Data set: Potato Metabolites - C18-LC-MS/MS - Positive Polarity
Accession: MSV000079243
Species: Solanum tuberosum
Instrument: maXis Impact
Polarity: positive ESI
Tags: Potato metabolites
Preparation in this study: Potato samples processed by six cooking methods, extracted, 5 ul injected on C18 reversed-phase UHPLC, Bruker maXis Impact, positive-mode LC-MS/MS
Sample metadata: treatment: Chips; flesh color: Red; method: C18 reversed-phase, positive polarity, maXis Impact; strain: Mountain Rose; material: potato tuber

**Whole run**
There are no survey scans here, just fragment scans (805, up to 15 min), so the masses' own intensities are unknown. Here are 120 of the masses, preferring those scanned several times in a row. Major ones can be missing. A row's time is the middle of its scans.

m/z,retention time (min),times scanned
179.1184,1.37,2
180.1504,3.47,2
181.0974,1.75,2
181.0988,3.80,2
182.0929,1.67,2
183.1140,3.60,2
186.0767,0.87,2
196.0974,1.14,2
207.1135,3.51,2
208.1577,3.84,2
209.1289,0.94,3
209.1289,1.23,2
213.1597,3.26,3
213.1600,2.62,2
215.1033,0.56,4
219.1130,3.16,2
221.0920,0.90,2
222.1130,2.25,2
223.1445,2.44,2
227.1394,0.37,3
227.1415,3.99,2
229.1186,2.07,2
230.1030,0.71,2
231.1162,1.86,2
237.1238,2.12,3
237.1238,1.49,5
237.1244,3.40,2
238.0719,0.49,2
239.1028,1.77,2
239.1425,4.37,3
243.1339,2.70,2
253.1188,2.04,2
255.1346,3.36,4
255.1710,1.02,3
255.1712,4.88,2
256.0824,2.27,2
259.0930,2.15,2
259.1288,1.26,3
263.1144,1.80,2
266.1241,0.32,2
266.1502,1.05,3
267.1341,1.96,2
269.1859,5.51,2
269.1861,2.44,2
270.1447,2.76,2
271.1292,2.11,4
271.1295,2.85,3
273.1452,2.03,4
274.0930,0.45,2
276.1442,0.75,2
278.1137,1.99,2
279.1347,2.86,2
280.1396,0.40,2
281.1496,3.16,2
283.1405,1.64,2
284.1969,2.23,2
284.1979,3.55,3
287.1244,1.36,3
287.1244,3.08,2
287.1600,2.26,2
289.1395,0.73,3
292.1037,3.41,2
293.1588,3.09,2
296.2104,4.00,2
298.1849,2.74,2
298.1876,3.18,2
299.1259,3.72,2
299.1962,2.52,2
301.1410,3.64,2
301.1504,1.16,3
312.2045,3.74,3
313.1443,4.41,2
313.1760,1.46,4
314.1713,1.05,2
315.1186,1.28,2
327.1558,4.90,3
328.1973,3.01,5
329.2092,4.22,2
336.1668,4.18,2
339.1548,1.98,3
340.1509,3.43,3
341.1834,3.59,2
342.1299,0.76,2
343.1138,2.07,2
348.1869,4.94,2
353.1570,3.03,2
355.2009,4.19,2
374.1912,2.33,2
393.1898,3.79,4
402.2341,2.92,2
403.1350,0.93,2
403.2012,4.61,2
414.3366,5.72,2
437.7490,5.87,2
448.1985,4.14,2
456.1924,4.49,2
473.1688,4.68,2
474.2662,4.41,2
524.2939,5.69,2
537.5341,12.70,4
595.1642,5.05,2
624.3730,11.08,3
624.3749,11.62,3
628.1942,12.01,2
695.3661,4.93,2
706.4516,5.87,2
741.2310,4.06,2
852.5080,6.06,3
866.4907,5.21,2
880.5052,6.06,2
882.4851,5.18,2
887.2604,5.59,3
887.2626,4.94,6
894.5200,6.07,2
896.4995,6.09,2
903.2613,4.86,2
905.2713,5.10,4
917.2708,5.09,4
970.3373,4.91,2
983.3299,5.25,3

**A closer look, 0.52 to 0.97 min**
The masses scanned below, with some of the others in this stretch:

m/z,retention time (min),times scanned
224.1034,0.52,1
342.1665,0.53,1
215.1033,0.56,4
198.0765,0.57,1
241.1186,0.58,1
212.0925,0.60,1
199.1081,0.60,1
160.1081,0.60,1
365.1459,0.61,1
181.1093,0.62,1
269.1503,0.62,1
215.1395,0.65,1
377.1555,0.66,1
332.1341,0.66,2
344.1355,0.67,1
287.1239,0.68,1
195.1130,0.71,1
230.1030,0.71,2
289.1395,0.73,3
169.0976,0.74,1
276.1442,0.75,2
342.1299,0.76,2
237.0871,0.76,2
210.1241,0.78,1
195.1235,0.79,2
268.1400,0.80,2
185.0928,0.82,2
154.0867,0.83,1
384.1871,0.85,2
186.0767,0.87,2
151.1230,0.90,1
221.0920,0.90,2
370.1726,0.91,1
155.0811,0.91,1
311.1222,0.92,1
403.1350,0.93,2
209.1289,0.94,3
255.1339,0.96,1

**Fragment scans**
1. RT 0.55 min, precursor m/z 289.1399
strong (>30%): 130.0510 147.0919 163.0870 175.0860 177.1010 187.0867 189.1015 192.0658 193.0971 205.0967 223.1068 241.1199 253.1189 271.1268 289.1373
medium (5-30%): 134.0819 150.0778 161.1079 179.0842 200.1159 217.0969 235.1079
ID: C12H21N2O6+; most likely C12H20N2O6 as [M+H]+. No structure assigned.
Assigned peaks:
130.0510: C5H8NO3+
134.0819: C5H12NO3+
150.0778: C8H10N2O+•
161.1079: C10H13N2+
163.0870: C9H11N2O+
175.0860: C10H11N2O+
177.1010: C10H13N2O+
187.0867: C11H11N2O+
189.1015: C11H13N2O+
192.0658: C10H10NO3+
193.0971: C10H13N2O2+
205.0967: C11H13N2O2+
217.0969: C12H13N2O2+
223.1068: C11H15N2O3+
235.1079: C12H15N2O3+ (loss of 3 H2O)
241.1199: C11H17N2O4+ (loss of CH4O2)
253.1189: C12H17N2O4+ (loss of 2 H2O)
271.1268: C12H19N2O5+ (loss of H2O)
289.1373: C12H21N2O6+ (precursor)

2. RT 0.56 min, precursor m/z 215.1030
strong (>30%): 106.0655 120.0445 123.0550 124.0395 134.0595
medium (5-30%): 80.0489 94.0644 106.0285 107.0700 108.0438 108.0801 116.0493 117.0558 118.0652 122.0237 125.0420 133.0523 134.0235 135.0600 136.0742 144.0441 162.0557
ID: C9H15N2O4+; most likely C9H14N2O4 as [M+H]+. No structure assigned.
Assigned peaks:
80.0489: C5H6N+
94.0644: C6H8N+
106.0285: C6H4NO+
106.0655: C7H8N+
108.0438: C6H6NO+
108.0801: C7H10N+
116.0493: C8H6N+
117.0558: C5H9O3+ (loss of C4H6N2O)
118.0652: C8H8N+
120.0445: C7H6NO+
122.0237: C6H4NO2+
123.0550: C6H7N2O+ (loss of C3H8O3)
124.0395: C6H6NO2+ (loss of C3H9NO2)
133.0523: C8H7NO+•
134.0235: C7H4NO2+
134.0595: C8H8NO+
144.0441: C9H6NO+
162.0557: C9H8NO2+ (loss of 2 H2O + NH3)

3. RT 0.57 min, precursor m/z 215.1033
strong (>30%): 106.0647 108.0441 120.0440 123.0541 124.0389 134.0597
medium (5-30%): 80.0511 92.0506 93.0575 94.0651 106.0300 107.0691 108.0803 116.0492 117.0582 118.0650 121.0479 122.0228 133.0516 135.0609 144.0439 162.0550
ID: C9H15N2O4+; most likely C9H14N2O4 as [M+H]+. No structure assigned.
Assigned peaks:
92.0506: C6H6N+
94.0651: C6H8N+
106.0647: C7H8N+
108.0441: C6H6NO+
108.0803: C7H10N+
116.0492: C8H6N+
117.0582: C8H7N+•
118.0650: C8H8N+
120.0440: C7H6NO+
122.0228: C6H4NO2+
123.0541: C6H7N2O+ (loss of C3H8O3)
124.0389: C6H6NO2+ (loss of C3H9NO2)
133.0516: C8H7NO+•
134.0597: C8H8NO+
144.0439: C9H6NO+
162.0550: C9H8NO2+ (loss of 2 H2O + NH3)

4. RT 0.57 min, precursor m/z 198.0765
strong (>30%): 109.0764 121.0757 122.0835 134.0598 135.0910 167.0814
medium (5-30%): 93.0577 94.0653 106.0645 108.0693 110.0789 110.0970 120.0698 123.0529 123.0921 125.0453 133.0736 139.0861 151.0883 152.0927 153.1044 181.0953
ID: Best ion formula, uncertain: C9H12NO4+. A better scan would help confirm this. Some main peaks are unassigned, so the spectrum may be mixed.

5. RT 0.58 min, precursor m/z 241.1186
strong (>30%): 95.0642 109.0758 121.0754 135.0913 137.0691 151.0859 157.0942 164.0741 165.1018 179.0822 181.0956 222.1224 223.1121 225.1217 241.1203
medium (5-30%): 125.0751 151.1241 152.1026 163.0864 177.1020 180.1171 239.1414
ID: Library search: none. Formula: undetermined. Neutral losses: CH2O2 + H2O to 177.1020, C5H8O4 to 109.0758. By mass alone: 151.1241 C9H15N2+, 121.0754 C7H9N2+, 109.0758 C6H9N2+.

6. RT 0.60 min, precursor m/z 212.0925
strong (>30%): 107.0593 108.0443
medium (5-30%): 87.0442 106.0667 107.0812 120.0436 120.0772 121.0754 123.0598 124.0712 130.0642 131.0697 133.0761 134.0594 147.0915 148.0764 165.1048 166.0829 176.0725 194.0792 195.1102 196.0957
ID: Best ion formula, uncertain: C10H14NO4+. A better scan would help confirm this.

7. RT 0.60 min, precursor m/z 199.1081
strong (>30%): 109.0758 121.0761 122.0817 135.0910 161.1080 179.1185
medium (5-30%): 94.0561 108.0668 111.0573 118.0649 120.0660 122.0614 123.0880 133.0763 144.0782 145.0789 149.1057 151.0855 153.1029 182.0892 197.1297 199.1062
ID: C9H15N2O3+; most likely C9H14N2O3 as [M+H]+. No structure assigned.
Assigned peaks:
109.0758: C6H9N2+ (loss of C3H6O3)
118.0649: C8H8N+
120.0660: C4H10NO3+ (loss of C5H5N)
121.0761: C7H9N2+ (loss of C2H6O3)
122.0817: C4H12NO3+ (loss of C5H3N)
133.0763: C8H9N2+
151.0855: C8H11N2O+ (loss of CH4O2)
153.1029: C8H13N2O+ (loss of CH2O2)
199.1062: C9H15N2O3+ (precursor)
Chance of each structure for C9H14N2O3 [M+H]+:
2-Methyl-3-(2',3',4'-trihydroxybutyl)pyrazine, Cc1nccnc1CC(O)C(O)CO 0.08
1-(3-amino-6-methyl-2-pyridinyl)propane-1,2,3-triol, Cc1ccc(N)c(C(O)C(O)CO)n1 0.04
1-(3-amino-5-methyl-2-pyridinyl)propane-1,2,3-triol, Cc1cnc(C(O)C(O)CO)c(N)c1 0.03
other 0.85

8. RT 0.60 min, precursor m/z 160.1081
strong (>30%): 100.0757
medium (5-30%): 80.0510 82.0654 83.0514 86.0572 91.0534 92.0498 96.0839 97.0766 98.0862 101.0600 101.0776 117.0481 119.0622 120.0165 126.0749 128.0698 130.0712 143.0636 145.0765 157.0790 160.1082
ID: C6H14N3O2+; most likely C6H13N3O2 as [M+H]+. No structure assigned.
Assigned peaks:
82.0654: C5H8N+ (loss of CH6N2O2)
97.0766: C5H9N2+ (loss of CH5NO2)
100.0757: C5H10NO+ (loss of CH4N2O)
101.0600: C5H9O2+ (loss of CH5N3)
160.1082: C6H14N3O2+ (precursor)
Chance of each structure for C6H13N3O2 [M+H]+:
delta-guanidinovaleric acid, N=C(N)NCCCCC(=O)O 0.20
other 0.80

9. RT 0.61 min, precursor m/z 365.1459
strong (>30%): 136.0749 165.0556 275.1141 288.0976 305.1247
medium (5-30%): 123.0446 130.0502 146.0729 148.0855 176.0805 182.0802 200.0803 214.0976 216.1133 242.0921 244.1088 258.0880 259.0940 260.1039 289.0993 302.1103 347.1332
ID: C16H21N4O6+; most likely C16H20N4O6 as [M+H]+. No structure assigned.
Assigned peaks:
123.0446: C7H7O2+
130.0502: C5H8NO3+
136.0749: C8H10NO+
146.0729: C10H10O+•
165.0556: C9H9O3+
176.0805: C9H10N3O+
182.0802: C9H12NO3+
200.0803: C11H10N3O+
214.0976: C12H12N3O+
216.1133: C12H14N3O+
242.0921: C13H12N3O2+
244.1088: C13H14N3O2+
258.0880: C13H12N3O3+
259.0940: C10H15N2O6+
260.1039: C13H14N3O3+
275.1141: C13H15N4O3+ (loss of C3H6O3)
288.0976: C14H14N3O4+ (loss of C2H7NO2)
305.1247: C14H17N4O4+ (loss of C2H4O2)
347.1332: C16H19N4O5+ (loss of H2O)

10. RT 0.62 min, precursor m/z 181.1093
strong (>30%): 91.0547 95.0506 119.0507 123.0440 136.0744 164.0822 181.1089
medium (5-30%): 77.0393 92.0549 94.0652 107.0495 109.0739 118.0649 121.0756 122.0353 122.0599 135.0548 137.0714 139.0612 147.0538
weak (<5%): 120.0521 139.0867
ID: Best ion formula, uncertain: C8H13N4O+.
Assigned peaks:
77.0393: C6H5+
94.0652: C6H8N+ (loss of C2H5N3O)
121.0756: C7H9N2+ (loss of CH4N2O)
122.0353: C5H4N3O+ (loss of C3H9N)
122.0599: C7H8NO+ (loss of CH5N3)
135.0548: C7H7N2O+ (loss of CH6N2)
137.0714: C7H9N2O+ (loss of CH4N2)
139.0612: C5H7N4O+ (loss of C3H6)
139.0867: C7H11N2O+ (loss of CH2N2)
164.0822: C8H10N3O+ (loss of NH3)
181.1089: C8H13N4O+ (precursor)

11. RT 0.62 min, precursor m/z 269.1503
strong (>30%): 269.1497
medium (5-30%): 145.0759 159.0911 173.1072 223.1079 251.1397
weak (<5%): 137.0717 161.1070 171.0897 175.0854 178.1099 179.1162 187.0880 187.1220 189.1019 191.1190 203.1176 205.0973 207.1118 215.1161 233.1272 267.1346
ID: C13H21N2O4+; most likely C13H20N2O4 as [M+H]+. No structure assigned.
Assigned peaks:
137.0717: C7H9N2O+
145.0759: C9H9N2+
159.0911: C10H11N2+
161.1070: C10H13N2+
173.1072: C11H13N2+
175.0854: C10H11N2O+
178.1099: C10H14N2O+•
187.1220: C12H15N2+
189.1019: C11H13N2O+
191.1190: C11H15N2O+ (loss of C2H6O3)
203.1176: C12H15N2O+
205.0973: C11H13N2O2+
207.1118: C11H15N2O2+ (loss of C2H6O2)
215.1161: C13H15N2O+ (loss of 3 H2O)
223.1079: C11H15N2O3+ (loss of C2H6O)
233.1272: C13H17N2O2+ (loss of 2 H2O)
251.1397: C13H19N2O3+ (loss of H2O)
269.1497: C13H21N2O4+ (precursor)

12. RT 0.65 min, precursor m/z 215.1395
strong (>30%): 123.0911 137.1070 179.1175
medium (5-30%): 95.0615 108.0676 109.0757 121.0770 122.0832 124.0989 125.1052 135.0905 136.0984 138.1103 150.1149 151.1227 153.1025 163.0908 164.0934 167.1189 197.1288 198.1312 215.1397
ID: C10H19N2O3+; most likely C10H18N2O3 as [M+H]+. No structure assigned.
Assigned peaks:
95.0615: C5H7N2+
109.0757: C6H9N2+
121.0770: C7H9N2+
122.0832: C7H10N2+•
123.0911: C7H11N2+ (loss of C3H8O3)
136.0984: C8H12N2+•
137.1070: C8H13N2+ (loss of C2H6O3)
151.1227: C9H15N2+ (loss of CH2O2 + H2O)
153.1025: C8H13N2O+ (loss of C2H6O2)
167.1189: C9H15N2O+ (loss of CH4O2)
179.1175: C10H15N2O+ (loss of 2 H2O)
197.1288: C10H17N2O2+ (loss of H2O)
215.1397: C10H19N2O3+ (precursor)

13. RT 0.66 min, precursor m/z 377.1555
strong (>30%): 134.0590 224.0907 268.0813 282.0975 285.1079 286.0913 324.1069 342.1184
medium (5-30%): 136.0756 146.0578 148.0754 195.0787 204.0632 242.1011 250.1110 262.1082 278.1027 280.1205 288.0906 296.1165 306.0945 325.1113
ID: C15H25N2O9+; most likely C15H24N2O9 as [M+H]+. No structure assigned.
Assigned peaks:
134.0590: C8H8NO+
136.0756: C8H10NO+
148.0754: C9H10NO+
224.0907: C11H14NO4+
242.1011: C11H16NO5+
262.1082: C14H16NO4+
268.0813: C12H14NO6+
278.1027: C14H16NO5+
282.0975: C13H16NO6+
285.1079: C12H17N2O6+ (loss of C3H8O3)
286.0913: C12H16NO7+ (loss of C3H9NO2)
306.0945: C12H18O9+•
324.1069: C15H18NO7+ (loss of 2 H2O + NH3)
342.1184: C15H20NO8+ (loss of H2O + NH3)

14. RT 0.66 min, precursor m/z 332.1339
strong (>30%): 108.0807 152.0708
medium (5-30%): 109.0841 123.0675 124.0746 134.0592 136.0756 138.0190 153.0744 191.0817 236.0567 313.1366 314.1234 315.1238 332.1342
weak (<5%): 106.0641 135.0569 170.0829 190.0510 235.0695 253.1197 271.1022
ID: C14H22NO8+; most likely C14H21NO8 as [M+H]+. No structure assigned.
Assigned peaks:
106.0641: C7H8N+
108.0807: C7H10N+
124.0746: C7H10NO+
134.0592: C8H8NO+
136.0756: C8H10NO+
138.0190: C6H4NO3+
152.0708: C8H10NO2+
236.0567: C11H10NO5+
314.1234: C14H20NO7+ (loss of H2O)
332.1342: C14H22NO8+ (precursor)
Chance of each structure for C14H21NO8 [M+H]+:
Cc1ncc(COCC2OC(O)C(O)C(O)C2O)c(CO)c1O 0.07
Pyridoxine + O-Hex, Cc1ncc(COC2OC(CO)C(O)C(O)C2O)c(CO)c1O 0.04
other 0.89

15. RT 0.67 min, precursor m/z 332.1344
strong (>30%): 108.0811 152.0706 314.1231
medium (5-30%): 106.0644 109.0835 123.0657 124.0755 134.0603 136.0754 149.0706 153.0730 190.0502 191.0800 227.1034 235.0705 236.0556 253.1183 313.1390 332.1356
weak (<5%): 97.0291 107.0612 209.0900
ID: C14H22NO8+; most likely C14H21NO8 as [M+H]+. No structure assigned.
Assigned peaks:
97.0291: C5H5O2+
106.0644: C7H8N+
108.0811: C7H10N+
123.0657: C4H11O4+
124.0755: C7H10NO+
134.0603: C8H8NO+
136.0754: C8H10NO+
152.0706: C8H10NO2+
236.0556: C11H10NO5+
314.1231: C14H20NO7+ (loss of H2O)
332.1356: C14H22NO8+ (precursor)
Chance of each structure for C14H21NO8 [M+H]+:
Cc1ncc(COCC2OC(O)C(O)C(O)C2O)c(CO)c1O 0.07
Pyridoxine + O-Hex, Cc1ncc(COC2OC(CO)C(O)C(O)C2O)c(CO)c1O 0.04
other 0.89

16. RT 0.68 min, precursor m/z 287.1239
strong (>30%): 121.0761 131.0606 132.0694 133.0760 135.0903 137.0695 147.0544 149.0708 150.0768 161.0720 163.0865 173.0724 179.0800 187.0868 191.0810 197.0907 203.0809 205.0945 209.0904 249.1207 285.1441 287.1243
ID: Ion formula C12H19N2O6+; adduct and structure open.
Assigned peaks:
121.0761: C7H9N2+
131.0606: C8H7N2+
133.0760: C8H9N2+
147.0544: C8H7N2O+
149.0708: C8H9N2O+
150.0768: C5H12NO4+
161.0720: C9H9N2O+
163.0865: C9H11N2O+
179.0800: C9H11N2O2+
187.0868: C11H11N2O+
191.0810: C10H11N2O2+
197.0907: C9H13N2O3+ (loss of C3H6O3)
203.0809: C11H11N2O2+
209.0904: C10H13N2O3+ (loss of C2H6O3)
287.1243: C12H19N2O6+ (precursor)

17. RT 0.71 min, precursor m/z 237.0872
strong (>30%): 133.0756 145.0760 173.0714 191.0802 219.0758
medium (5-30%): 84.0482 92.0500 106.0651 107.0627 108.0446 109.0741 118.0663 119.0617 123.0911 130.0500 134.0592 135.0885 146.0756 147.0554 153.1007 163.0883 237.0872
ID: Ion formula C11H13N2O4+; adduct and structure open.
Assigned peaks:
92.0500: C6H6N+
106.0651: C7H8N+
108.0446: C6H6NO+
118.0663: C8H8N+
123.0911: C7H11N2+
130.0500: C5H8NO3+
133.0756: C8H9N2+
134.0592: C8H8NO+
145.0760: C9H9N2+ (loss of C2H4O4)
147.0554: C8H7N2O+ (loss of C3H6O3)
173.0714: C10H9N2O+ (loss of CH2O2 + H2O)
191.0802: C10H11N2O2+ (loss of CH2O2)
219.0758: C11H11N2O3+ (loss of H2O)
237.0872: C11H13N2O4+ (precursor)

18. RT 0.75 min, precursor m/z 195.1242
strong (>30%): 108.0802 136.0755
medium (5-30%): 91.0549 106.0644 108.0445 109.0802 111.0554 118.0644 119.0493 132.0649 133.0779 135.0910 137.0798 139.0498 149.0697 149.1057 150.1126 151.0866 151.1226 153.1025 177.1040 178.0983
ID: Best ion formula, uncertain: C9H15N4O+.
Assigned peaks:
91.0549: C7H7+
106.0644: C7H8N+ (loss of C2H7N3O)
108.0445: C6H6NO+ (loss of C3H9N3)
108.0802: C7H10N+ (loss of C2H5N3O)
111.0554: C5H7N2O+ (loss of C4H8N2)
118.0644: C8H8N+ (loss of CH7N3O)
136.0755: C8H10NO+ (loss of CH5N3)
149.0697: C8H9N2O+ (loss of CH6N2)
151.0866: C8H11N2O+ (loss of CH4N2)
153.1025: C8H13N2O+ (loss of CH2N2)
178.0983: C9H12N3O+ (loss of NH3)

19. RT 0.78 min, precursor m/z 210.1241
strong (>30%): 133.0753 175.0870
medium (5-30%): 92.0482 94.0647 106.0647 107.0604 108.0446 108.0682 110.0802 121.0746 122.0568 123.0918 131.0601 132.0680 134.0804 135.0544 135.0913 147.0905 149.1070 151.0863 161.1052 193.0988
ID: Best ion formula, uncertain: C10H16N3O2+.
Assigned peaks:
92.0482: C6H6N+
94.0647: C6H8N+
106.0647: C7H8N+
107.0604: C6H7N2+
108.0446: C6H6NO+
123.0918: C7H11N2+ (loss of C3H5NO2)
131.0601: C8H7N2+
133.0753: C8H9N2+ (loss of C2H7NO2)
135.0544: C7H7N2O+ (loss of C3H9NO)
149.1070: C9H13N2+ (loss of CH3NO2)
151.0863: C8H11N2O+ (loss of C2H5NO)
175.0870: C10H11N2O+ (loss of H2O + NH3)

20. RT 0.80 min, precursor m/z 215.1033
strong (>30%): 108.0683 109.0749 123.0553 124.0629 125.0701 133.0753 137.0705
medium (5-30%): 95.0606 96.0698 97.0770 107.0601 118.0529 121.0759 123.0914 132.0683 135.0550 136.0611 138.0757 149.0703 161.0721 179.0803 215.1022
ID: C9H15N2O4+; most likely C9H14N2O4 as [M+H]+. No structure assigned.
Assigned peaks:
95.0606: C5H7N2+
97.0770: C5H9N2+
107.0601: C6H7N2+
108.0683: C6H8N2+•
109.0749: C6H9N2+
118.0529: C7H6N2+•
121.0759: C7H9N2+ (loss of C2H6O4)
123.0553: C6H7N2O+ (loss of C3H8O3)
123.0914: C7H11N2+ (loss of C2H4O4)
124.0629: C6H8N2O+•
125.0701: C6H9N2O+ (loss of C3H6O3)
132.0683: C8H8N2+•
133.0753: C8H9N2+
135.0550: C7H7N2O+
136.0611: C4H10NO4+ (loss of C5H5N)
137.0705: C7H9N2O+ (loss of C2H6O3)
149.0703: C8H9N2O+
161.0721: C9H9N2O+ (loss of 3 H2O)
179.0803: C9H11N2O2+ (loss of 2 H2O)
215.1022: C9H15N2O4+ (precursor)
Chance of each structure for C9H14N2O4 [M+H]+:
1-(6-methylpyrazin-2-yl)butane-1,2,3,4-tetrol, Cc1cncc(C(O)C(O)C(O)CO)n1 0.21
1-(5-methylpyrazin-2-yl)butane-1,2,3,4-tetrol, Cc1cnc(C(O)C(O)C(O)CO)cn1 0.11
other 0.68

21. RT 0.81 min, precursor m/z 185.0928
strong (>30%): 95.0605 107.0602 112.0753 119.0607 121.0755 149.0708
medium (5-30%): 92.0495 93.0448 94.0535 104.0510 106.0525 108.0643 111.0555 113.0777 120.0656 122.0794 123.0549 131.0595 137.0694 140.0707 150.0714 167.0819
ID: C8H13N2O3+; most likely C8H12N2O3 as [M+H]+. No structure assigned. Likely class: Diazines.
Assigned peaks:
92.0495: C6H6N+ (loss of C2H7NO3)
93.0448: C5H5N2+ (loss of C3H8O3)
94.0535: C5H6N2+•
95.0605: C5H7N2+ (loss of C3H6O3)
106.0525: C6H6N2+•
107.0602: C6H7N2+ (loss of C2H6O3)
111.0555: C5H7N2O+ (loss of C3H6O2)
112.0753: C6H10NO+ (loss of C2H3NO2)
119.0607: C7H7N2+
121.0755: C7H9N2+ (loss of CH2O2 + H2O)
123.0549: C6H7N2O+ (loss of C2H6O2)
131.0595: C8H7N2+ (loss of 3 H2O)
140.0707: C7H10NO2+ (loss of CH3NO)
149.0708: C8H9N2O+ (loss of 2 H2O)
167.0819: C8H11N2O2+ (loss of H2O)
Chance of each structure for C8H12N2O3 [M+H]+:
4-pyrazin-2-ylbutane-1,2,3-triol, OCC(O)C(O)Cc1cnccn1 0.49
3-[3-(hydroxymethyl)pyrazin-2-yl]propane-1,2-diol, OCc1nccnc1CC(O)CO 0.04
other 0.47

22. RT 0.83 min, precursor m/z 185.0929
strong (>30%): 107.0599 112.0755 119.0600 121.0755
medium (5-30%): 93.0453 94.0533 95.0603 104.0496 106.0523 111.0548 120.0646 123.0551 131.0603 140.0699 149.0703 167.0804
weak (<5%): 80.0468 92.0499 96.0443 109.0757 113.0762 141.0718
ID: C8H13N2O3+; most likely C8H12N2O3 as [M+H]+. No structure assigned.
Assigned peaks:
92.0499: C6H6N+ (loss of C2H7NO3)
93.0453: C5H5N2+ (loss of C3H8O3)
94.0533: C5H6N2+•
95.0603: C5H7N2+ (loss of C3H6O3)
96.0443: C5H6NO+ (loss of C3H7NO2)
104.0496: C7H6N+
107.0599: C6H7N2+ (loss of C2H6O3)
111.0548: C5H7N2O+ (loss of C3H6O2)
112.0755: C6H10NO+ (loss of C2H3NO2)
119.0600: C7H7N2+
121.0755: C7H9N2+ (loss of CH2O2 + H2O)
123.0551: C6H7N2O+ (loss of C2H6O2)
131.0603: C8H7N2+ (loss of 3 H2O)
140.0699: C7H10NO2+ (loss of CH3NO)
149.0703: C8H9N2O+ (loss of 2 H2O)
167.0804: C8H11N2O2+ (loss of H2O)
Chance of each structure for C8H12N2O3 [M+H]+:
4-pyrazin-2-ylbutane-1,2,3-triol, OCC(O)C(O)Cc1cnccn1 0.49
3-[3-(hydroxymethyl)pyrazin-2-yl]propane-1,2-diol, OCc1nccnc1CC(O)CO 0.04
other 0.47

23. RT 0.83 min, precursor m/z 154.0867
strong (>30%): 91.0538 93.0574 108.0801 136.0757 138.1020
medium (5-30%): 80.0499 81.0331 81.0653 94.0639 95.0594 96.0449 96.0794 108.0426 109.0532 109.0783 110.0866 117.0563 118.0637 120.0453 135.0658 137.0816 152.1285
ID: C8H12NO2+; most likely C8H11NO2 as [M+H]+. No structure assigned.
Assigned peaks:
80.0499: C5H6N+ (loss of C3H6O2)
81.0331: C5H5O+ (loss of C3H7NO)
91.0538: C7H7+ (loss of CH5NO2)
93.0574: C6H7N+•
94.0639: C6H8N+ (loss of C2H4O2)
96.0449: C5H6NO+ (loss of C3H6O)
108.0801: C7H10N+ (loss of CH2O2)
109.0532: C6H7NO+•
117.0563: C8H7N+•
120.0453: C7H6NO+
136.0757: C8H10NO+ (loss of H2O)

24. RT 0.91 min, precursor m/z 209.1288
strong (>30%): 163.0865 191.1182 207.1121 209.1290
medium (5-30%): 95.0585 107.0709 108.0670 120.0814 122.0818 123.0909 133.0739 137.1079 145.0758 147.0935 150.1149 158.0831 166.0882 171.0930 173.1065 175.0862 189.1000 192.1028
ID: Best ion formula, uncertain: C11H17N2O2+.
Assigned peaks:
108.0670: C6H8N2+•
120.0814: C8H10N+ (loss of C3H7NO2)
123.0909: C7H11N2+ (loss of C4H6O2)
137.1079: C8H13N2+ (loss of C3H4O2)
145.0758: C9H9N2+
150.1149: C9H14N2+•
158.0831: C10H10N2+•
163.0865: C9H11N2O+ (loss of C2H6O)
173.1065: C11H13N2+ (loss of 2 H2O)
175.0862: C10H11N2O+
191.1182: C11H15N2O+ (loss of H2O)
192.1028: C11H14NO2+ (loss of NH3)
209.1290: C11H17N2O2+ (precursor)

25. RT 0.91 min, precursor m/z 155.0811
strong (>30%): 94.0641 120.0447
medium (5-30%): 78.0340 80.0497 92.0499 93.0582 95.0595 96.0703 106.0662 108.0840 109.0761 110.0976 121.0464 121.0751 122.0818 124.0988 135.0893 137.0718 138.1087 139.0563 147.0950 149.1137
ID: Ion formula C7H11N2O2+; adduct and structure open.
Assigned peaks:
78.0340: C5H4N+ (loss of C2H7NO2)
80.0497: C5H6N+ (loss of C2H5NO2)
92.0499: C6H6N+ (loss of CH5NO2)
93.0582: C6H7N+•
94.0641: C6H8N+ (loss of CH3NO2)
95.0595: C5H7N2+ (loss of C2H4O2)
109.0761: C6H9N2+ (loss of CH2O2)
120.0447: C7H6NO+ (loss of H2O + NH3)
137.0718: C7H9N2O+ (loss of H2O)

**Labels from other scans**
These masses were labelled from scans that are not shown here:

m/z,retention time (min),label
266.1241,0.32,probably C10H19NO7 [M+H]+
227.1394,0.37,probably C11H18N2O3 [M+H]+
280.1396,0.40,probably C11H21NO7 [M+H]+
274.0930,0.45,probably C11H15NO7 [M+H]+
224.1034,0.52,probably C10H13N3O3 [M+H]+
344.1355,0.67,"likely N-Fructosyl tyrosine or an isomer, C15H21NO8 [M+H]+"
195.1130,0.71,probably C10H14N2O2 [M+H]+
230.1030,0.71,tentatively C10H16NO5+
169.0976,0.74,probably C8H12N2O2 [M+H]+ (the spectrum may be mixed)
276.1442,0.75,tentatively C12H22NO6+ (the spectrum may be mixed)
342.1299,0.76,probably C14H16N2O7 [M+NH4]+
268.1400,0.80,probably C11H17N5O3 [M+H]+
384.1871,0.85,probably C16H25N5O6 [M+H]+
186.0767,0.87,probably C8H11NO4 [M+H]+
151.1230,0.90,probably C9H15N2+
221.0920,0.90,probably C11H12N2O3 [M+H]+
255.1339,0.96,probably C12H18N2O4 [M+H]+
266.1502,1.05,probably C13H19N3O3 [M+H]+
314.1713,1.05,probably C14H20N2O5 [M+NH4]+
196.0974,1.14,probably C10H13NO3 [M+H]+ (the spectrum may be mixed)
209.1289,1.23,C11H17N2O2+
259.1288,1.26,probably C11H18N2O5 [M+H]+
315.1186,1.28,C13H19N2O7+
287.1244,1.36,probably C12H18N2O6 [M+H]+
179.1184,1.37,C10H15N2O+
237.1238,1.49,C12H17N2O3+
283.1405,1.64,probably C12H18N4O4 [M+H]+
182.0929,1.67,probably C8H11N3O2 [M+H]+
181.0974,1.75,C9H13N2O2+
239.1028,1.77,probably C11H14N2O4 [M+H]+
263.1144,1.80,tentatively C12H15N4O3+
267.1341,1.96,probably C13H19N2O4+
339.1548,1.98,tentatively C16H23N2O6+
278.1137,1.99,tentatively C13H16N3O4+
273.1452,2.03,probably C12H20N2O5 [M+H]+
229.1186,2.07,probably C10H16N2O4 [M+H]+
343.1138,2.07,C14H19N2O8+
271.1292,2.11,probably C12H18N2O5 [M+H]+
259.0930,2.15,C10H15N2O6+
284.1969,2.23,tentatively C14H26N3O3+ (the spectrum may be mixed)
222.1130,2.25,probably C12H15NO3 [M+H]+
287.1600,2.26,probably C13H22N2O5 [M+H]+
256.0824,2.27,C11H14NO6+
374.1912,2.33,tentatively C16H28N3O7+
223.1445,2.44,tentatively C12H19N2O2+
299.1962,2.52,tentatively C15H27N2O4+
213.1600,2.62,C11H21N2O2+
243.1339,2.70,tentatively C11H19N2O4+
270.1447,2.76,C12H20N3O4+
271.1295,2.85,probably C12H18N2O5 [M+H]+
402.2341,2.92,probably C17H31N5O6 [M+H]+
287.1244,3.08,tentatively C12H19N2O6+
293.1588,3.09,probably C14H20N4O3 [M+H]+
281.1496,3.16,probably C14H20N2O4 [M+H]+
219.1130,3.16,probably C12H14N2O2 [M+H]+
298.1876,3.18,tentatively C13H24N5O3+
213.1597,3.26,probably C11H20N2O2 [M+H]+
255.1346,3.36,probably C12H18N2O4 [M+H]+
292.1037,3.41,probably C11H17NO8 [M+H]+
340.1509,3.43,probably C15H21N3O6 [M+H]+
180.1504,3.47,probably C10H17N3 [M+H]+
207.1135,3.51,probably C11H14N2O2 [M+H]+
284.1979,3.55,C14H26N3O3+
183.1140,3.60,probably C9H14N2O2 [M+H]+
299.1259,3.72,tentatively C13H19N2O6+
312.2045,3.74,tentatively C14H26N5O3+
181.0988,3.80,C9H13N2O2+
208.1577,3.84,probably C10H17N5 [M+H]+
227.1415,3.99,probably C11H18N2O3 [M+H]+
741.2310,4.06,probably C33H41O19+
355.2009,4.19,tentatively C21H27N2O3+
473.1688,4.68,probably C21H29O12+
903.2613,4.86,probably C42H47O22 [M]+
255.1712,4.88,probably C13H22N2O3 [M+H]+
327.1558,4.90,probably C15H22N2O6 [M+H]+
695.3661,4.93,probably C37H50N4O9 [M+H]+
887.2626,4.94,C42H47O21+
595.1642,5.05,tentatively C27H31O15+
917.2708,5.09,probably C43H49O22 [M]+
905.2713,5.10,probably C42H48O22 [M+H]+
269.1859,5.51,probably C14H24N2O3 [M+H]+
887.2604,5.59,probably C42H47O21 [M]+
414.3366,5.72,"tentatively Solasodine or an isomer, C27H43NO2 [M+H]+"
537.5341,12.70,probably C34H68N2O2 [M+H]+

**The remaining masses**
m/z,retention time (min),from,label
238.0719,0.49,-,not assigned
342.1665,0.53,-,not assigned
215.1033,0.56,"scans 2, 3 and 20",probably C9H14N2O4 [M+H]+
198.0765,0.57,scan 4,tentatively C9H12NO4+ (the spectrum may be mixed)
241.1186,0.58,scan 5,not assigned
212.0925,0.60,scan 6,tentatively C10H14NO4+
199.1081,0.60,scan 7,probably C9H14N2O3 [M+H]+
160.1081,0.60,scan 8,probably C6H13N3O2 [M+H]+
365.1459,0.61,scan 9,probably C16H20N4O6 [M+H]+
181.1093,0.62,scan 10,tentatively C8H13N4O+
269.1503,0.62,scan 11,probably C13H20N2O4 [M+H]+
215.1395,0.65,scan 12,probably C10H18N2O3 [M+H]+
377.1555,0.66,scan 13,probably C15H24N2O9 [M+H]+
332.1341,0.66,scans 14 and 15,probably C14H21NO8 [M+H]+
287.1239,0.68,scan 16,C12H19N2O6+
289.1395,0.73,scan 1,probably C12H20N2O6 [M+H]+
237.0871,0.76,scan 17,C11H13N2O4+
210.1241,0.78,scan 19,tentatively C10H16N3O2+
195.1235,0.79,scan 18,tentatively C9H15N4O+
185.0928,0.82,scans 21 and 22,probably C8H12N2O3 [M+H]+
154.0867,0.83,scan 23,probably C8H11NO2 [M+H]+
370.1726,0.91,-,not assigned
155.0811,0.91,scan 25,C7H11N2O2+
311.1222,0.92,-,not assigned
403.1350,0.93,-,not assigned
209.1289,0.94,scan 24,tentatively C11H17N2O2+
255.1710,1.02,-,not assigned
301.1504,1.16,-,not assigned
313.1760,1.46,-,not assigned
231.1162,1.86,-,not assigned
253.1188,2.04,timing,probably [M+H-H2O]+ of the molecule that gives 271.1292 (C12H18N2O5)
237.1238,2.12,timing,probably [M+H-2H2O]+ of the molecule that gives 273.1452 (C12H20N2O5)
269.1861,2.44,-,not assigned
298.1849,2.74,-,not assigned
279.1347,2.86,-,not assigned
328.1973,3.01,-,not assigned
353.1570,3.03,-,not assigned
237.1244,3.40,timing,probably [M+H-H2O]+ of the molecule that gives 255.1346 (C12H18N2O4)
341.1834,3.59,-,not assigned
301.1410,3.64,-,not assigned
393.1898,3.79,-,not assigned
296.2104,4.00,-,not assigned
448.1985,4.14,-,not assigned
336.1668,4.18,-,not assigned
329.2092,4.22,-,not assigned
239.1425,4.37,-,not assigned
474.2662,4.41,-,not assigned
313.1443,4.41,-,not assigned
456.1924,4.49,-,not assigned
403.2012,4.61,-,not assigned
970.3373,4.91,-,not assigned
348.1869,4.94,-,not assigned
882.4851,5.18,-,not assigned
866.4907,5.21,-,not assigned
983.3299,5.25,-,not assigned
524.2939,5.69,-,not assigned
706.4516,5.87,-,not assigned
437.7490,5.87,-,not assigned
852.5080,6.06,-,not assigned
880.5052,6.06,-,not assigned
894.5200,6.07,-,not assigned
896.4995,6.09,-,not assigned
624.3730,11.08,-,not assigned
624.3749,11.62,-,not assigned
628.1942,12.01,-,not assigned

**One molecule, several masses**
- At 2.03 min, 2 masses probably come from one molecule, C12H20N2O5: 273.1452 [M+H]+ and 237.1238 [M+H-2H2O]+.
- At 2.11 min, 2 masses probably come from one molecule, C12H18N2O5: 271.1292 [M+H]+ and 253.1188 [M+H-H2O]+.
- At 3.36 min, 2 masses probably come from one molecule, C12H18N2O4: 255.1346 [M+H]+ and 237.1244 [M+H-H2O]+.